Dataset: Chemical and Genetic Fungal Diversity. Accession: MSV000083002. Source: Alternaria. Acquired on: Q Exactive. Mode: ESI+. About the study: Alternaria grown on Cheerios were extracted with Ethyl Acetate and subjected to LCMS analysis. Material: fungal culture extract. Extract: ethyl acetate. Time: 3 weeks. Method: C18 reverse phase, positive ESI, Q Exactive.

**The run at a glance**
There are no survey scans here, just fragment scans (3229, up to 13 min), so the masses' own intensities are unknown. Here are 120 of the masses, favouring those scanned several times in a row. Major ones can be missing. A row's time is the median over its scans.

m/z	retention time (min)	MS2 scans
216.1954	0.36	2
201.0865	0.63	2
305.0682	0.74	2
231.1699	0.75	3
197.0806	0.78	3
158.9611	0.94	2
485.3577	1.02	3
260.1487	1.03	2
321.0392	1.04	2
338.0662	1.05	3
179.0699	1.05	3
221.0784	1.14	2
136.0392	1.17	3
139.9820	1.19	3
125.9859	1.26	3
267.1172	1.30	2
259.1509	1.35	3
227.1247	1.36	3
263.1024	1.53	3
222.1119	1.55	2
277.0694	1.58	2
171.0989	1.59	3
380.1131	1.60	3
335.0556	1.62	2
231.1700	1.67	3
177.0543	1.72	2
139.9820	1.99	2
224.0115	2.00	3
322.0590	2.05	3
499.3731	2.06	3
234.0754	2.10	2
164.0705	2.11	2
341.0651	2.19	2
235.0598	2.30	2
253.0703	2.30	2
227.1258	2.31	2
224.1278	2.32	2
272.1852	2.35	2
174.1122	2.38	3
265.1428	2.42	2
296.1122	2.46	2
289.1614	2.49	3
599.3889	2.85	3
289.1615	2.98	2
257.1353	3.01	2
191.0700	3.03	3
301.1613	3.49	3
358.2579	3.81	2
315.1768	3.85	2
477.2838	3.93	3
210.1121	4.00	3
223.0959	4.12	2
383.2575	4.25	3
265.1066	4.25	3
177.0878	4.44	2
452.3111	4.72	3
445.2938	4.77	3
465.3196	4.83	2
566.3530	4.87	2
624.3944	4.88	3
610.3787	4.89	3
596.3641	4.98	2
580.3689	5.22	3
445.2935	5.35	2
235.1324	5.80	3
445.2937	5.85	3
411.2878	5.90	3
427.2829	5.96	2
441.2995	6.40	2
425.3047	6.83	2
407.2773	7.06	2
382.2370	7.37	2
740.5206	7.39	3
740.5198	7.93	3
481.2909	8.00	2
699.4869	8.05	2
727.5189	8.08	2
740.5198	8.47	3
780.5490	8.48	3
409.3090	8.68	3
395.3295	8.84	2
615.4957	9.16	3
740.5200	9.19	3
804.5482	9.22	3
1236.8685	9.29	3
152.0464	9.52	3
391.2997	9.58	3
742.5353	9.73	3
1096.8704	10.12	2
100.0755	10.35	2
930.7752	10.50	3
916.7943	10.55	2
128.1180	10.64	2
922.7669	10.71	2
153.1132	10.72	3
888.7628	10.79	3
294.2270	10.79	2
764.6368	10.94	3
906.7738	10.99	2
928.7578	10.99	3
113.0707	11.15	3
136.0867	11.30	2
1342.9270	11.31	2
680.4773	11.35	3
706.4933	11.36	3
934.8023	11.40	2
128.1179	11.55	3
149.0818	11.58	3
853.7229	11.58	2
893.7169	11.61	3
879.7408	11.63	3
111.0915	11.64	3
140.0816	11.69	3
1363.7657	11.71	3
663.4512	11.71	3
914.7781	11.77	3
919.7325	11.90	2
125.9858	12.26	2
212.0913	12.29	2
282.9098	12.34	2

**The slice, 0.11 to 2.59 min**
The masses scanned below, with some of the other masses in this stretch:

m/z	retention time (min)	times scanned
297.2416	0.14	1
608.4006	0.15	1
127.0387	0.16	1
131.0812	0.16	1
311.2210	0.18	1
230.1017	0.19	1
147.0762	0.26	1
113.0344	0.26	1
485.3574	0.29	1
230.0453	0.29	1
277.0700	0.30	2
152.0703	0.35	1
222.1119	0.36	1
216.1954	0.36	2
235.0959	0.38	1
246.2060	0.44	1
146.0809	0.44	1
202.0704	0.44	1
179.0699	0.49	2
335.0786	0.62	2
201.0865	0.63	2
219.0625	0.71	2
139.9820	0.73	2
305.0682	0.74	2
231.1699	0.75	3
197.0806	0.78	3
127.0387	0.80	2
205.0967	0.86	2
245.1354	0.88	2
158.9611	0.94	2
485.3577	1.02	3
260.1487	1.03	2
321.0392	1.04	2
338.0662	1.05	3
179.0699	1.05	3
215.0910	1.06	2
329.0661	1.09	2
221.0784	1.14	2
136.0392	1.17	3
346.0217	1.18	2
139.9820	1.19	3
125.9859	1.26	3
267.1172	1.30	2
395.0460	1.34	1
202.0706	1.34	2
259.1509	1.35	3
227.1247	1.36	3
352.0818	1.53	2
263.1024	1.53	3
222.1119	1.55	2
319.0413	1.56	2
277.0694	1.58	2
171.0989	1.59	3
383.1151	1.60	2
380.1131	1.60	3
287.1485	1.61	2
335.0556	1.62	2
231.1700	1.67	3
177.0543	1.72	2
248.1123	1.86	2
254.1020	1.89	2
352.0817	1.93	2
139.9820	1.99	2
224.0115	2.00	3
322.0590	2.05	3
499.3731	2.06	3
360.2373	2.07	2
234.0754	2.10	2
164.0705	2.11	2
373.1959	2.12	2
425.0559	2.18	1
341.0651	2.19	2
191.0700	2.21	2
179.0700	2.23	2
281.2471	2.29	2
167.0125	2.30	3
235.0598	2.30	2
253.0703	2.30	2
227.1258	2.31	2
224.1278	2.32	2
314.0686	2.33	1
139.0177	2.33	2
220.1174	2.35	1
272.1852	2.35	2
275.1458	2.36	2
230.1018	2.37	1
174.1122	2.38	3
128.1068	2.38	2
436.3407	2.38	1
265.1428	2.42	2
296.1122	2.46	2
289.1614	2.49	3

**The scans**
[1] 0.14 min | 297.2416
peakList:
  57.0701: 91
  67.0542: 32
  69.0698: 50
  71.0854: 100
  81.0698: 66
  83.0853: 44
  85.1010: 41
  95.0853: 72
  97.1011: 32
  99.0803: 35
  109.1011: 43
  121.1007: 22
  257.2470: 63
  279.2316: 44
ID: Composition C18H33O3+; not identified further.
Peaks:
  279.2316 C18H31O2+
  121.1007 C9H13+
  109.1011 C8H13+
  99.0803 C6H11O+
  97.1011 C7H13+
  95.0853 C7H11+
  85.1010 C6H13+
  83.0853 C6H11+
  81.0698 C6H9+
  71.0854 C5H11+
  69.0698 C5H9+
  67.0542 C5H7+
  57.0701 C4H9+

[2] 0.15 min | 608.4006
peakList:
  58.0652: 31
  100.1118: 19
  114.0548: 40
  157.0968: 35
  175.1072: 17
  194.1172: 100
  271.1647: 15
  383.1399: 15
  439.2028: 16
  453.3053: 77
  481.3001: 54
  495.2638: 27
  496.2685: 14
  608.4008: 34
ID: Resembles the [M+H]+ spectrum of Destruxin B (CCC(C)C1NC(=O)C2CCCN2C(=O)C(CC(C)C)OC(=O)CCNC(=O)C(C)N(C)C(=O)C(C(C)C)N(C)C1=O, m/z 594.3861); the precursor differs by +CH2. Ion C31H54N5O7+, neutral C31H53N5O7. Treat the relationship as a lead only.
Peaks:
  608.4008 precursor
  481.3001 C24H41N4O6+
  453.3053 C23H41N4O5+
  271.1647 C13H23N2O4+
  194.1172 C11H16NO2+
  175.1072 C7H15N2O3+
  157.0968 C7H13N2O2+
  114.0548 C5H8NO2+
  100.1118 C6H14N+
  58.0652 C3H8N+

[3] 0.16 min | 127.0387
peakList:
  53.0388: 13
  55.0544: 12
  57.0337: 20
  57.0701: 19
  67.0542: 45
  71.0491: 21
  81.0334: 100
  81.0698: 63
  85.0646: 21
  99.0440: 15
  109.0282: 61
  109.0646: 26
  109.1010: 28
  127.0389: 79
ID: Composition C6H7O3+; not identified further.
Peaks:
  127.0389 precursor
  109.0282 C6H5O2+
  99.0440 C5H7O2+
  81.0334 C5H5O+
  71.0491 C4H7O+
  57.0337 C3H5O+
  55.0544 C4H7+
  53.0388 C4H5+

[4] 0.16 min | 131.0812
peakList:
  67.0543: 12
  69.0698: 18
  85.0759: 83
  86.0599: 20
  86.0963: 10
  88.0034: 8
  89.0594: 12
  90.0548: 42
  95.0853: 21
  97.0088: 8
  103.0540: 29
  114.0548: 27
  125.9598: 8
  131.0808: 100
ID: Composition C5H11N2O2+; not identified further.
Peaks:
  131.0808 precursor
  114.0548 C5H8NO2+
  90.0548 C3H8NO2+
  89.0594 C4H9O2+
  86.0599 C4H8NO+
  85.0759 C4H9N2+

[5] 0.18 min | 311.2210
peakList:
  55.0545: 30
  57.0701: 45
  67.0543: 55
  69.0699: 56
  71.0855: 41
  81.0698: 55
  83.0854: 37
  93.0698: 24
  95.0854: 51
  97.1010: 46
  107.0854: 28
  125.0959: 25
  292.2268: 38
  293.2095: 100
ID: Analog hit: 8-hydroxy-8-(3-octyloxiran-2-yl)octanoic acid | CCCCCCCCC1OC1C(O)CCCCCCC(=O)O | [M+H-H2O]+ | delta +13.9793 | +O -H2. That gives C18H31O4+. Reads as CH2 oxidized to a carbonyl. Treat the relationship as a lead only.
Peaks:
  293.2095 C18H29O3+
  125.0959 C8H13O+
  107.0854 C8H11+
  97.1010 C7H13+
  95.0854 C7H11+
  93.0698 C7H9+
  83.0854 C6H11+
  81.0698 C6H9+
  71.0855 C5H11+
  69.0699 C5H9+
  67.0543 C5H7+
  57.0701 C4H9+
  55.0545 C4H7+

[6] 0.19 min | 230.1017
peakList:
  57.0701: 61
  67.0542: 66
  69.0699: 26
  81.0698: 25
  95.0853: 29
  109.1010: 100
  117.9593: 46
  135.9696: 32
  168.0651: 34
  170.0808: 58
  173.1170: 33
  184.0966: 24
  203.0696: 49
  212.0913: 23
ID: Composition C10H16NO5+; not identified further.
Peaks:
  212.0913 C10H14NO4+
  184.0966 C9H14NO3+
  170.0808 C8H12NO3+
  168.0651 C8H10NO3+
  109.1010 C8H13+
  95.0853 C7H11+
  81.0698 C6H9+
  69.0699 C5H9+
  67.0542 C5H7+
  57.0701 C4H9+

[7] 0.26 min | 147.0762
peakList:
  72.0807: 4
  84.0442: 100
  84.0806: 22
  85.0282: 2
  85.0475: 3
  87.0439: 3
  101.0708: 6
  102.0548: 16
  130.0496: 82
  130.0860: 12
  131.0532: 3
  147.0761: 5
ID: Putatively Glutamine (C5H10N2O3, [M+H]+): N=C(O)CCC(N)C(=O)O. (Carboxylic acids and derivatives).
Peaks:
  147.0761 precursor
  130.0496 C5H8NO3+
  102.0548 C4H8NO2+
  101.0708 C4H9N2O+
  85.0282 C4H5O2+
  84.0442 C4H6NO+

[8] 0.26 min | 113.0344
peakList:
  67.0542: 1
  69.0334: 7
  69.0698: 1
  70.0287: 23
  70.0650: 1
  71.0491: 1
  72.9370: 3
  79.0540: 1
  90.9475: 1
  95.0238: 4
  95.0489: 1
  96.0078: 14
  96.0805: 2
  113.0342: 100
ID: C4H4N2O2, seen as [M+H]+. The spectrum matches Uracil, O=c1cc[nH]c(=O)[nH]1 (MSI level 2). Compound class: Organoheterocyclic compounds / Diazines.
Peaks:
  113.0342 precursor
  96.0078 C4H2NO2+
  95.0238 C4H3N2O+
  70.0287 C3H4NO+

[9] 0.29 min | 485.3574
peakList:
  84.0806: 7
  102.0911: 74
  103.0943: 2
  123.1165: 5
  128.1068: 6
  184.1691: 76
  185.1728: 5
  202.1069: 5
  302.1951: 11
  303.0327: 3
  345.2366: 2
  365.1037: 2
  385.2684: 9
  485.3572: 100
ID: Likely formula C26H48N2O6 ([M+H]+, ion C26H49N2O6+).
Candidates for C26H48N2O6 [M+H]+, with the chance of each:
  CC1(C)CC(OC(=O)CCC(=O)OC2CC(C)(C)N(CCO)C(C)(C)C2)CC(C)(C)N1CCO: 0.31
  CC1(C)CC(O)CC(C)(C)N1CCOC(=O)CCC(=O)OCCN1C(C)(C)CC(O)CC1(C)C (in silico): 0.05
  CCON1C(C)(C)CC(OC(=O)CCC(=O)OC2CC(C)(C)N(OCC)C(C)(C)C2)CC1(C)C: 0.04
  CC(O)N1C(C)(C)CC(OC(=O)CCC(=O)OC2CC(C)(C)N(C(C)O)C(C)(C)C2)CC1(C)C: 0.03
  other: 0.57
Peaks:
  485.3572 precursor
  385.2684 C20H37N2O5+
  302.1951 C15H28NO5+
  202.1069 C9H16NO4+
  184.1691 C11H22NO+
  128.1068 C7H14NO+
  123.1165 C9H15+
  102.0911 C5H12NO+
  84.0806 C5H10N+

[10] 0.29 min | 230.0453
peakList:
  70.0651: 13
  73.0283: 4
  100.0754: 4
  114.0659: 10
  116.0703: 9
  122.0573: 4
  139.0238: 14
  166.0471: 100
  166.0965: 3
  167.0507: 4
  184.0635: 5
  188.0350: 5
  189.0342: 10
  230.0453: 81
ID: Likely formula C7H13NO4S ([M+Na]+, ion C7H13NNaO4S+). Likely class: Carboxylic acids and derivatives.
Candidates for C7H13NO4S [M+Na]+, with the chance of each:
  N-Acetylmethionine sulfoxide, CC(=O)NC(CCS(C)=O)C(=O)O: 0.29
  other: 0.71
Peaks:
  230.0453 precursor
  188.0350 C5H11NNaO3S+
  166.0471 C6H9NNaO3+
  116.0703 C5H10NO2+
  70.0651 C4H8N+

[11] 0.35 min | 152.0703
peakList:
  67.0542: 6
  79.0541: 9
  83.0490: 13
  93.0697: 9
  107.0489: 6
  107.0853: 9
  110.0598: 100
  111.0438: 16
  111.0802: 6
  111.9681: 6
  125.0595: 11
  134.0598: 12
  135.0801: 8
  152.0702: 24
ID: Composition C8H10NO2+; not identified further.
Peaks:
  152.0702 precursor
  134.0598 C8H8NO+
  125.0595 C7H9O2+
  111.0438 C6H7O2+
  110.0598 C6H8NO+
  107.0489 C7H7O+
  93.0697 C7H9+
  83.0490 C5H7O+
  79.0541 C6H7+
  67.0542 C5H7+

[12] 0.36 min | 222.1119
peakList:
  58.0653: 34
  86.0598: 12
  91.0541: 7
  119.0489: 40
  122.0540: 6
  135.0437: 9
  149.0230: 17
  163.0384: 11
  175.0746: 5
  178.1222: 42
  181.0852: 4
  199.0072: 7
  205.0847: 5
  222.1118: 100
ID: Composition C12H16NO3+; not identified further.
Peaks:
  222.1118 precursor
  205.0847 C12H13O3+
  181.0852 C10H13O3+
  178.1222 C11H16NO+
  175.0746 C11H11O2+
  163.0384 C9H7O3+
  149.0230 C8H5O3+
  135.0437 C8H7O2+
  119.0489 C8H7O+
  91.0541 C7H7+

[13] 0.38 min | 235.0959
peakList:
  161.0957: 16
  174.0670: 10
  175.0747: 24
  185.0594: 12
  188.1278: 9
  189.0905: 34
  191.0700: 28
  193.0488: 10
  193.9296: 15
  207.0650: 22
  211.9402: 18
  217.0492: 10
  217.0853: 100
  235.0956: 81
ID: Likely formula C13H14O4 ([M+H]+, ion C13H15O4+).
Peaks:
  235.0956 precursor
  217.0853 C13H13O3+
  207.0650 C11H11O4+
  193.0488 C10H9O4+
  191.0700 C11H11O3+
  189.0905 C12H13O2+
  185.0594 C12H9O2+
  175.0747 C11H11O2+
  161.0957 C11H13O+

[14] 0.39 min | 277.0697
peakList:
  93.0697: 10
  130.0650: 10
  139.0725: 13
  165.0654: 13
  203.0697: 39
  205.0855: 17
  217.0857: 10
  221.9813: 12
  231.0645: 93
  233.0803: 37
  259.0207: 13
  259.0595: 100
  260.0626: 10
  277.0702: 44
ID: Likely formula C14H12O6 ([M+H]+, ion C14H13O6+).
Peaks:
  277.0702 precursor
  259.0595 C14H11O5+
  233.0803 C13H13O4+
  231.0645 C13H11O4+
  205.0855 C12H13O3+
  203.0697 C12H11O3+
  93.0697 C7H9+

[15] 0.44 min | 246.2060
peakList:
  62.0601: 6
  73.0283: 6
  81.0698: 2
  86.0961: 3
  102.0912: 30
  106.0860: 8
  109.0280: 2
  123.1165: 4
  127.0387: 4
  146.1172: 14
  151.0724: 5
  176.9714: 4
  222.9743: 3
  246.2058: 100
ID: Composition C13H28NO3+; not identified further.
Peaks:
  246.2058 precursor
  146.1172 C7H16NO2+
  123.1165 C9H15+
  106.0860 C4H12NO2+
  102.0912 C5H12NO+
  86.0961 C5H12N+
  81.0698 C6H9+
  73.0283 C3H5O2+
  62.0601 C2H8NO+

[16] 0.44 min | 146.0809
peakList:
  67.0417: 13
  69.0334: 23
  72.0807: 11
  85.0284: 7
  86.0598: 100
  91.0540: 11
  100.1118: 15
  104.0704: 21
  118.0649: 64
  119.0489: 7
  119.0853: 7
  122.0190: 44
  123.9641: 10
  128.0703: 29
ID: Likely formula C6H11NO3 ([M+H]+, ion C6H12NO3+).
Candidates for C6H11NO3 [M+H]+, with the chance of each:
  4-acetamidobutanoate, CC(=O)NCCCC(=O)O: 0.28
  other: 0.72
Peaks:
  128.0703 C6H10NO2+
  104.0704 C4H10NO2+
  86.0598 C4H8NO+
  85.0284 C4H5O2+
  72.0807 C4H10N+
  69.0334 C4H5O+

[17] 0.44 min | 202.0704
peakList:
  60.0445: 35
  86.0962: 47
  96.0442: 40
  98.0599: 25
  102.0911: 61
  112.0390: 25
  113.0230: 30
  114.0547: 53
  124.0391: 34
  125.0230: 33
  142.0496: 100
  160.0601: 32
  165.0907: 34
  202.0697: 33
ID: Best ion formula, uncertain: C8H12NO5+.
Peaks:
  202.0697 precursor
  160.0601 C6H10NO4+
  142.0496 C6H8NO3+
  125.0230 C6H5O3+
  124.0391 C6H6NO2+
  114.0547 C5H8NO2+
  113.0230 C5H5O3+
  112.0390 C5H6NO2+
  102.0911 C5H12NO+
  98.0599 C5H8NO+
  96.0442 C5H6NO+
  86.0962 C5H12N+
  60.0445 C2H6NO+

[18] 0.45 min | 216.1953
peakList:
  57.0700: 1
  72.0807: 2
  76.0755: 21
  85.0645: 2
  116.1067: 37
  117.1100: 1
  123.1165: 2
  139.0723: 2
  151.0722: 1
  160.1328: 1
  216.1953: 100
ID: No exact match. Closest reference: 4-Hydroxy-1-(2-hydroxyethyl)-2,2,6,6-tetramethylpiperidine, CC1(C)CC(O)CC(C)(C)N1CCO ([M+H]+ 202.1802), shifted by +14.0157 (+CH2). Ion C12H26NO2+, neutral C12H25NO2. The formula is firmer than the structure.
Peaks:
  216.1953 precursor
  123.1165 C9H15+
  116.1067 C6H14NO+
  85.0645 C5H9O+
  76.0755 C3H10NO+
  72.0807 C4H10N+
  57.0700 C4H9+

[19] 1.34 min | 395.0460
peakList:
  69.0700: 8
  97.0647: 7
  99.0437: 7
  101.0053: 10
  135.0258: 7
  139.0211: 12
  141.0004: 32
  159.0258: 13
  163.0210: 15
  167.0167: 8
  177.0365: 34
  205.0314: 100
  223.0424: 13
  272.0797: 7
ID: Low-mass fragments fit 99.0437 C5H7O2+, 97.0647 C6H9O+, 69.0700 C5H9+. Tentative formulas, best first: C14H19O9S2+, score 0.39. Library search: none.

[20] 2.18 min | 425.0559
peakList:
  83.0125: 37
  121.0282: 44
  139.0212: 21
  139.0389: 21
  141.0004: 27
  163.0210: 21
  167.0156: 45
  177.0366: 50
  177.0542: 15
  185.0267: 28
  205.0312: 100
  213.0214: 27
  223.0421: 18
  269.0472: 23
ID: Low-mass fragments fit 139.0389 C7H7O3+, 83.0125 C4H3O2+. Tentative formulas, best first: C18H18ClN2O6S+, score 0.42. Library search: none.

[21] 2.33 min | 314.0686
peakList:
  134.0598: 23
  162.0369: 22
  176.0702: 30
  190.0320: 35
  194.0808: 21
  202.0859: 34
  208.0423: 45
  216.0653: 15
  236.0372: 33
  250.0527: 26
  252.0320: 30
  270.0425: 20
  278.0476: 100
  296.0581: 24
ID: Likely formula C13H15NO6S ([M+H]+, ion C13H16NO6S+).
Peaks:
  296.0581 C13H14NO5S+
  278.0476 C13H12NO4S+
  270.0425 C11H12NO5S+
  252.0320 C11H10NO4S+
  250.0527 C12H12NO3S+
  236.0372 C11H10NO3S+
  216.0653 C12H10NO3+
  208.0423 C10H10NO2S+
  202.0859 C12H12NO2+
  194.0808 C10H12NO3+
  190.0320 C10H8NOS+
  176.0702 C10H10NO2+
  162.0369 C9H8NS+
  134.0598 C8H8NO+

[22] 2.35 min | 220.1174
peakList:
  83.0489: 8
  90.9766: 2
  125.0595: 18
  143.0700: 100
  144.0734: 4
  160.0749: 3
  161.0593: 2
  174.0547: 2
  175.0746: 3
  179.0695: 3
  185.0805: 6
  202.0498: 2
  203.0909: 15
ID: Composition C9H18NO5+; not identified further.
Peaks:
  203.0909 C9H15O5+
  185.0805 C9H13O4+
  143.0700 C7H11O3+
  125.0595 C7H9O2+
  83.0489 C5H7O+

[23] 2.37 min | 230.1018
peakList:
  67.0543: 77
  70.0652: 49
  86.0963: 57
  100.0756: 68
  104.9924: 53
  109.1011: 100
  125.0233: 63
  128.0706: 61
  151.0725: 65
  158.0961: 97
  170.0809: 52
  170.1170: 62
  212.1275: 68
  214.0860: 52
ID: Best ion formula, uncertain: C10H16NO5+.
Peaks:
  170.0809 C8H12NO3+
  128.0706 C6H10NO2+
  125.0233 C6H5O3+
  109.1011 C8H13+
  100.0756 C5H10NO+
  86.0963 C5H12N+
  70.0652 C4H8N+
  67.0543 C5H7+

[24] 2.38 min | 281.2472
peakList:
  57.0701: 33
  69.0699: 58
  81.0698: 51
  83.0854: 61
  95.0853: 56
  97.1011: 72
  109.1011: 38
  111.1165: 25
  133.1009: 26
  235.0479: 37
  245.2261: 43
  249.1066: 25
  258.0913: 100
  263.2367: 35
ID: Composition C18H33O2+; not identified further. Likely class: Fatty Acyls.
Peaks:
  263.2367 C18H31O+
  245.2261 C18H29+
  133.1009 C10H13+
  111.1165 C8H15+
  109.1011 C8H13+
  97.1011 C7H13+
  95.0853 C7H11+
  83.0854 C6H11+
  81.0698 C6H9+
  69.0699 C5H9+
  57.0701 C4H9+

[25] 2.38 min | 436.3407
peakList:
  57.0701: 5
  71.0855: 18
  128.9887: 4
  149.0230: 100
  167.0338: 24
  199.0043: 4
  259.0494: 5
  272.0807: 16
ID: Likely formula C26H42O4 ([M+NH4]+, ion C26H46NO4+). Likely class: Benzene and substituted derivatives.
Candidates for C26H42O4 [M+NH4]+, with the chance of each:
  Dinonyl phthalate, CCCCCCCCCOC(=O)c1ccccc1C(=O)OCCCCCCCCC: 0.11
  Octyl decyl phthalate, CCCCCCCCCCOC(=O)c1ccccc1C(=O)OCCCCCCCC: 0.05
  1-O-heptyl 2-O-undecyl benzene-1,2-dicarboxylate, CCCCCCCCCCCOC(=O)c1ccccc1C(=O)OCCCCCCC: 0.04
  bis(2-ethylheptyl) benzene-1,2-dicarboxylate, CCCCCC(CC)COC(=O)c1ccccc1C(=O)OCC(CC)CCCCC: 0.03
  other: 0.77
Peaks:
  167.0338 C8H7O4+
  149.0230 C8H5O3+
  71.0855 C5H11+
  57.0701 C4H9+

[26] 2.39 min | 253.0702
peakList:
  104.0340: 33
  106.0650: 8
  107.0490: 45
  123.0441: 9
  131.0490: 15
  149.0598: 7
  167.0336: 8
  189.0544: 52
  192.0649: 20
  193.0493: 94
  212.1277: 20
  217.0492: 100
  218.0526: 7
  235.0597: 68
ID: Likely formula C12H12O6 ([M+H]+, ion C12H13O6+).
Candidates for C12H12O6 [M+H]+, with the chance of each:
  CC1(O)CC(=O)c2c(CC(=O)O)cc(O)cc2O1 (in silico): 0.12
  other: 0.88
Peaks:
  235.0597 C12H11O5+
  217.0492 C12H9O4+
  193.0493 C10H9O4+
  189.0544 C11H9O3+
  167.0336 C8H7O4+
  149.0598 C9H9O2+
  131.0490 C9H7O+
  123.0441 C7H7O2+
  107.0490 C7H7O+

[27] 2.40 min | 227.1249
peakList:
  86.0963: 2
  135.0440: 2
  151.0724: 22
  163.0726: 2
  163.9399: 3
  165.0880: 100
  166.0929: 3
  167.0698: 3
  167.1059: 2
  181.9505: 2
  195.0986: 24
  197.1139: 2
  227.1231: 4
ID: Best ion formula, uncertain: C10H20NaO4+. This spectrum alone may not be enough to confirm it.
Peaks:
  227.1231 precursor
  195.0986 C9H16NaO3+
  165.0880 C8H14NaO2+
  151.0724 C7H12NaO2+

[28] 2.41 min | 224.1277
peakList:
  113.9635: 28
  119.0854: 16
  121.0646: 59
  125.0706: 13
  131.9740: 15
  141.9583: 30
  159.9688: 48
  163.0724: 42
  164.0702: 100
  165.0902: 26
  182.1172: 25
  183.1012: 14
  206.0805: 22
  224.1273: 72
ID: Composition C12H18NO3+; not identified further. A better scan would help confirm this.
Peaks:
  224.1273 precursor
  183.1012 C10H15O3+
  182.1172 C10H16NO2+
  165.0902 C10H13O2+
  164.0702 C9H10NO2+
  121.0646 C8H9O+
  119.0854 C9H11+

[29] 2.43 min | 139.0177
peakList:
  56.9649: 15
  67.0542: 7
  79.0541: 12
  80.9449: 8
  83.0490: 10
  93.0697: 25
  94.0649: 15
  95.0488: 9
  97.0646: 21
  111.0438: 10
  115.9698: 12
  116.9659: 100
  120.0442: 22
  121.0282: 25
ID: Formula: undetermined. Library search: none.

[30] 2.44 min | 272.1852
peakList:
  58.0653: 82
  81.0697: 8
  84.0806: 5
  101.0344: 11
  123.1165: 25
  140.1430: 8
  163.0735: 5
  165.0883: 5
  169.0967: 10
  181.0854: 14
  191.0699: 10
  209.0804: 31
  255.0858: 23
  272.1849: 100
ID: Likely formula C14H25NO4 ([M+H]+, ion C14H26NO4+).
Candidates for C14H25NO4 [M+H]+, with the chance of each:
  CC1(C)CC(OC(=O)CCCC(=O)O)CC(C)(C)N1: 0.18
  COC(=O)CCC(=O)OC1CC(C)(C)NC(C)(C)C1: 0.08
  other: 0.74
Peaks:
  272.1849 precursor
  140.1430 C9H18N+
  123.1165 C9H15+
  84.0806 C5H10N+
  81.0697 C6H9+
  58.0653 C3H8N+

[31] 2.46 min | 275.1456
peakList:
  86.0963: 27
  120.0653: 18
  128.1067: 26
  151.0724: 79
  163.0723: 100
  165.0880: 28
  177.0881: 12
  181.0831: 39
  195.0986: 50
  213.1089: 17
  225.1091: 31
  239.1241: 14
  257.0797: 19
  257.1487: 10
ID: Best ion formula, uncertain: C9H19N6O4+.
Candidates for C9H18N6O4 [M+H]+, with the chance of each:
  COCN(CO)c1nc(N)nc(N(CO)COC)n1 (in silico): 0.09
  COCN(COC)c1nc(N)nc(N(CO)CO)n1: 0.07
  COCNc1nc(NCOC)nc(N(CO)CO)n1: 0.04
  other: 0.80
Peaks:
  239.1241 C9H15N6O2+
  225.1091 C8H13N6O2+
  213.1089 C7H13N6O2+
  195.0986 C7H11N6O+
  181.0831 C6H9N6O+
  177.0881 C7H9N6+
  165.0880 C6H9N6+
  163.0723 C6H7N6+
  120.0653 C4H10NO3+
  86.0963 C5H12N+

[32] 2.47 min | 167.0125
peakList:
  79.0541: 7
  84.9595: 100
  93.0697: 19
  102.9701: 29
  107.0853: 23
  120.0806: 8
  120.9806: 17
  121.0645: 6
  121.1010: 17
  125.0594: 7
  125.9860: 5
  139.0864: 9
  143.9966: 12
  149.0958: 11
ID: Likely calcium adduct ion: CaC5H7N2O2+.

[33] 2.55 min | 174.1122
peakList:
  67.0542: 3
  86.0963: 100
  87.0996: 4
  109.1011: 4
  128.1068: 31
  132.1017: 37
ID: [M+H]+, C8H15NO3, CC(=O)NC(CC(C)C)C(=O)O, N-acetyl-l-leucine [level 2] Alternative with the same formula: N-Acetyl-D-allo-isoleucine (CCC(C)C(N=C(C)O)C(=O)O). Belongs to Carboxylic acids and derivatives.
Peaks:
  132.1017 C6H14NO2+
  128.1068 C7H14NO+
  86.0963 C5H12N+

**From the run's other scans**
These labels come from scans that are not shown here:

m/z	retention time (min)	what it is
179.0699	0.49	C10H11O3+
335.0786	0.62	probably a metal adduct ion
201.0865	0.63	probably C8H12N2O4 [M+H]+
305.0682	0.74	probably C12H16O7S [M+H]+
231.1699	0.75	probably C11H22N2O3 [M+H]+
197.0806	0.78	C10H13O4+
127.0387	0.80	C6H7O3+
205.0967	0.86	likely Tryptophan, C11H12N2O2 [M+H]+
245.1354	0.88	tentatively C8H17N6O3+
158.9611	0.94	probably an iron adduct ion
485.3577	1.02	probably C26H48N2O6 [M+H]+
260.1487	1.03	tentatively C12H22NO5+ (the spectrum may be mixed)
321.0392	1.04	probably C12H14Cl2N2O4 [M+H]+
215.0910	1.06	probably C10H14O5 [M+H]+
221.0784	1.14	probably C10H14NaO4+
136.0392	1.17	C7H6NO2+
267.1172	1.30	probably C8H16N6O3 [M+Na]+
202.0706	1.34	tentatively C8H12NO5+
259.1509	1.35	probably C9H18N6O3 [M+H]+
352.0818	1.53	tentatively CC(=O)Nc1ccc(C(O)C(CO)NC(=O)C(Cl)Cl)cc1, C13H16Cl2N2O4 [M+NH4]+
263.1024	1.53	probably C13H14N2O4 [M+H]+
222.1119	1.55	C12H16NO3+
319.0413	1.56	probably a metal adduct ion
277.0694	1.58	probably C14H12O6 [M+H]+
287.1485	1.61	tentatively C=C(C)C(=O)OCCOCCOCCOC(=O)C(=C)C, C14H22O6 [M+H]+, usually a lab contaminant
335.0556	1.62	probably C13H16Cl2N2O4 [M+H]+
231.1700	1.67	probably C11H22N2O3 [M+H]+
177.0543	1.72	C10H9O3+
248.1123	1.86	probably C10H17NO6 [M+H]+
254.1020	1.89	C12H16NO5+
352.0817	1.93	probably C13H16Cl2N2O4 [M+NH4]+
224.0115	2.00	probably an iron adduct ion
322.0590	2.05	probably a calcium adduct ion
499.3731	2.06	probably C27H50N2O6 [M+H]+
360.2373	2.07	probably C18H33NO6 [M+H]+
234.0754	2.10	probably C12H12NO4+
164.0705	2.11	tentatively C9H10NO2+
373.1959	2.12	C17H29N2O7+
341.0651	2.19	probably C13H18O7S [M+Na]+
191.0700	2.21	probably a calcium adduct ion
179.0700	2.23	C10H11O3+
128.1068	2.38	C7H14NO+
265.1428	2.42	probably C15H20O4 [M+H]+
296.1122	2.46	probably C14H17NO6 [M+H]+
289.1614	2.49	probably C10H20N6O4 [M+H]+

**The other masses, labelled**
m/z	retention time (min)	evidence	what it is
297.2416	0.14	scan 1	C18H33O3+
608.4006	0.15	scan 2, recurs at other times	probably C31H53N5O7 [M+H]+ (perhaps background, or a peak's tail)
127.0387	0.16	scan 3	C6H7O3+
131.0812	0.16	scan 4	C5H11N2O2+
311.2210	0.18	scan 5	C18H31O4+
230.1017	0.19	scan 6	C10H16NO5+
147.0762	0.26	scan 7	putatively Glutamine, C5H10N2O3 [M+H]+
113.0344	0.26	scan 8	putatively Uracil, C4H4N2O2 [M+H]+
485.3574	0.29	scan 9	probably C26H48N2O6 [M+H]+
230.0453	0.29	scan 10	probably C7H13NO4S [M+Na]+
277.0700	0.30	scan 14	probably C14H12O6 [M+H]+
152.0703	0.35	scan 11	C8H10NO2+
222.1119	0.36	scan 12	C12H16NO3+
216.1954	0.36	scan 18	probably C12H25NO2 [M+H]+
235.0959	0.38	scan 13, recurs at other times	probably C13H14O4 [M+H]+ (perhaps background, or a peak's tail)
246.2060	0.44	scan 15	C13H28NO3+
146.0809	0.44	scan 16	probably C6H11NO3 [M+H]+
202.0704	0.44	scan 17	tentatively C8H12NO5+
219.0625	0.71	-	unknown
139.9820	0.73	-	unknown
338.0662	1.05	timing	probably [M+NH4]+ of the molecule that gives 321.0392 (C12H14Cl2N2O4)
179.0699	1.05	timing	probably [M+H-2H2O]+ of the molecule that gives 215.0910 (C10H14O5)
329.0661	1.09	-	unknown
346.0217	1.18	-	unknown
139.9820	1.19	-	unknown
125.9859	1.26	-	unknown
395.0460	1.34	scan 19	unknown
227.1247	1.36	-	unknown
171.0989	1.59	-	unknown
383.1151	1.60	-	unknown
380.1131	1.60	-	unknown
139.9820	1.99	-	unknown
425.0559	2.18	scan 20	unknown
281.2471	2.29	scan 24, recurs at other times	C18H33O2+ (perhaps background, or a peak's tail)
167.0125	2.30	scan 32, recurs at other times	probably a calcium adduct ion (perhaps background, or a peak's tail)
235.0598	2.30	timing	probably [M+H-H2O]+ of the molecule that gives 253.0703 (C12H12O6)
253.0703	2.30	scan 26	probably C12H12O6 [M+H]+
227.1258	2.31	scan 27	tentatively C10H20NaO4+
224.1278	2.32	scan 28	probably C12H18NO3+
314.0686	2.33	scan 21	probably C13H15NO6S [M+H]+
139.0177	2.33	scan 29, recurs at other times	unknown (perhaps background, or a peak's tail)
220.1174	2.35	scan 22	C9H18NO5+
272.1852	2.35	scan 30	probably C14H25NO4 [M+H]+
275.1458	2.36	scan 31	tentatively C9H19N6O4+
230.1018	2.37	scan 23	tentatively C10H16NO5+
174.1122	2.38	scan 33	putatively N-acetyl-l-leucine or an isomer, C8H15NO3 [M+H]+
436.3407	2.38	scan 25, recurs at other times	probably C26H42O4 [M+NH4]+ (perhaps background, or a peak's tail)

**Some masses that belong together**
- At 1.04 min, 2 masses probably come from one molecule, C12H14Cl2N2O4: 321.0392 [M+H]+ and 338.0662 [M+NH4]+.
- At 1.06 min, 2 masses probably come from one molecule, C10H14O5: 215.0910 [M+H]+ and 179.0699 [M+H-2H2O]+.
- At 2.30 min, 2 masses probably come from one molecule, C12H12O6: 253.0703 [M+H]+ and 235.0598 [M+H-H2O]+.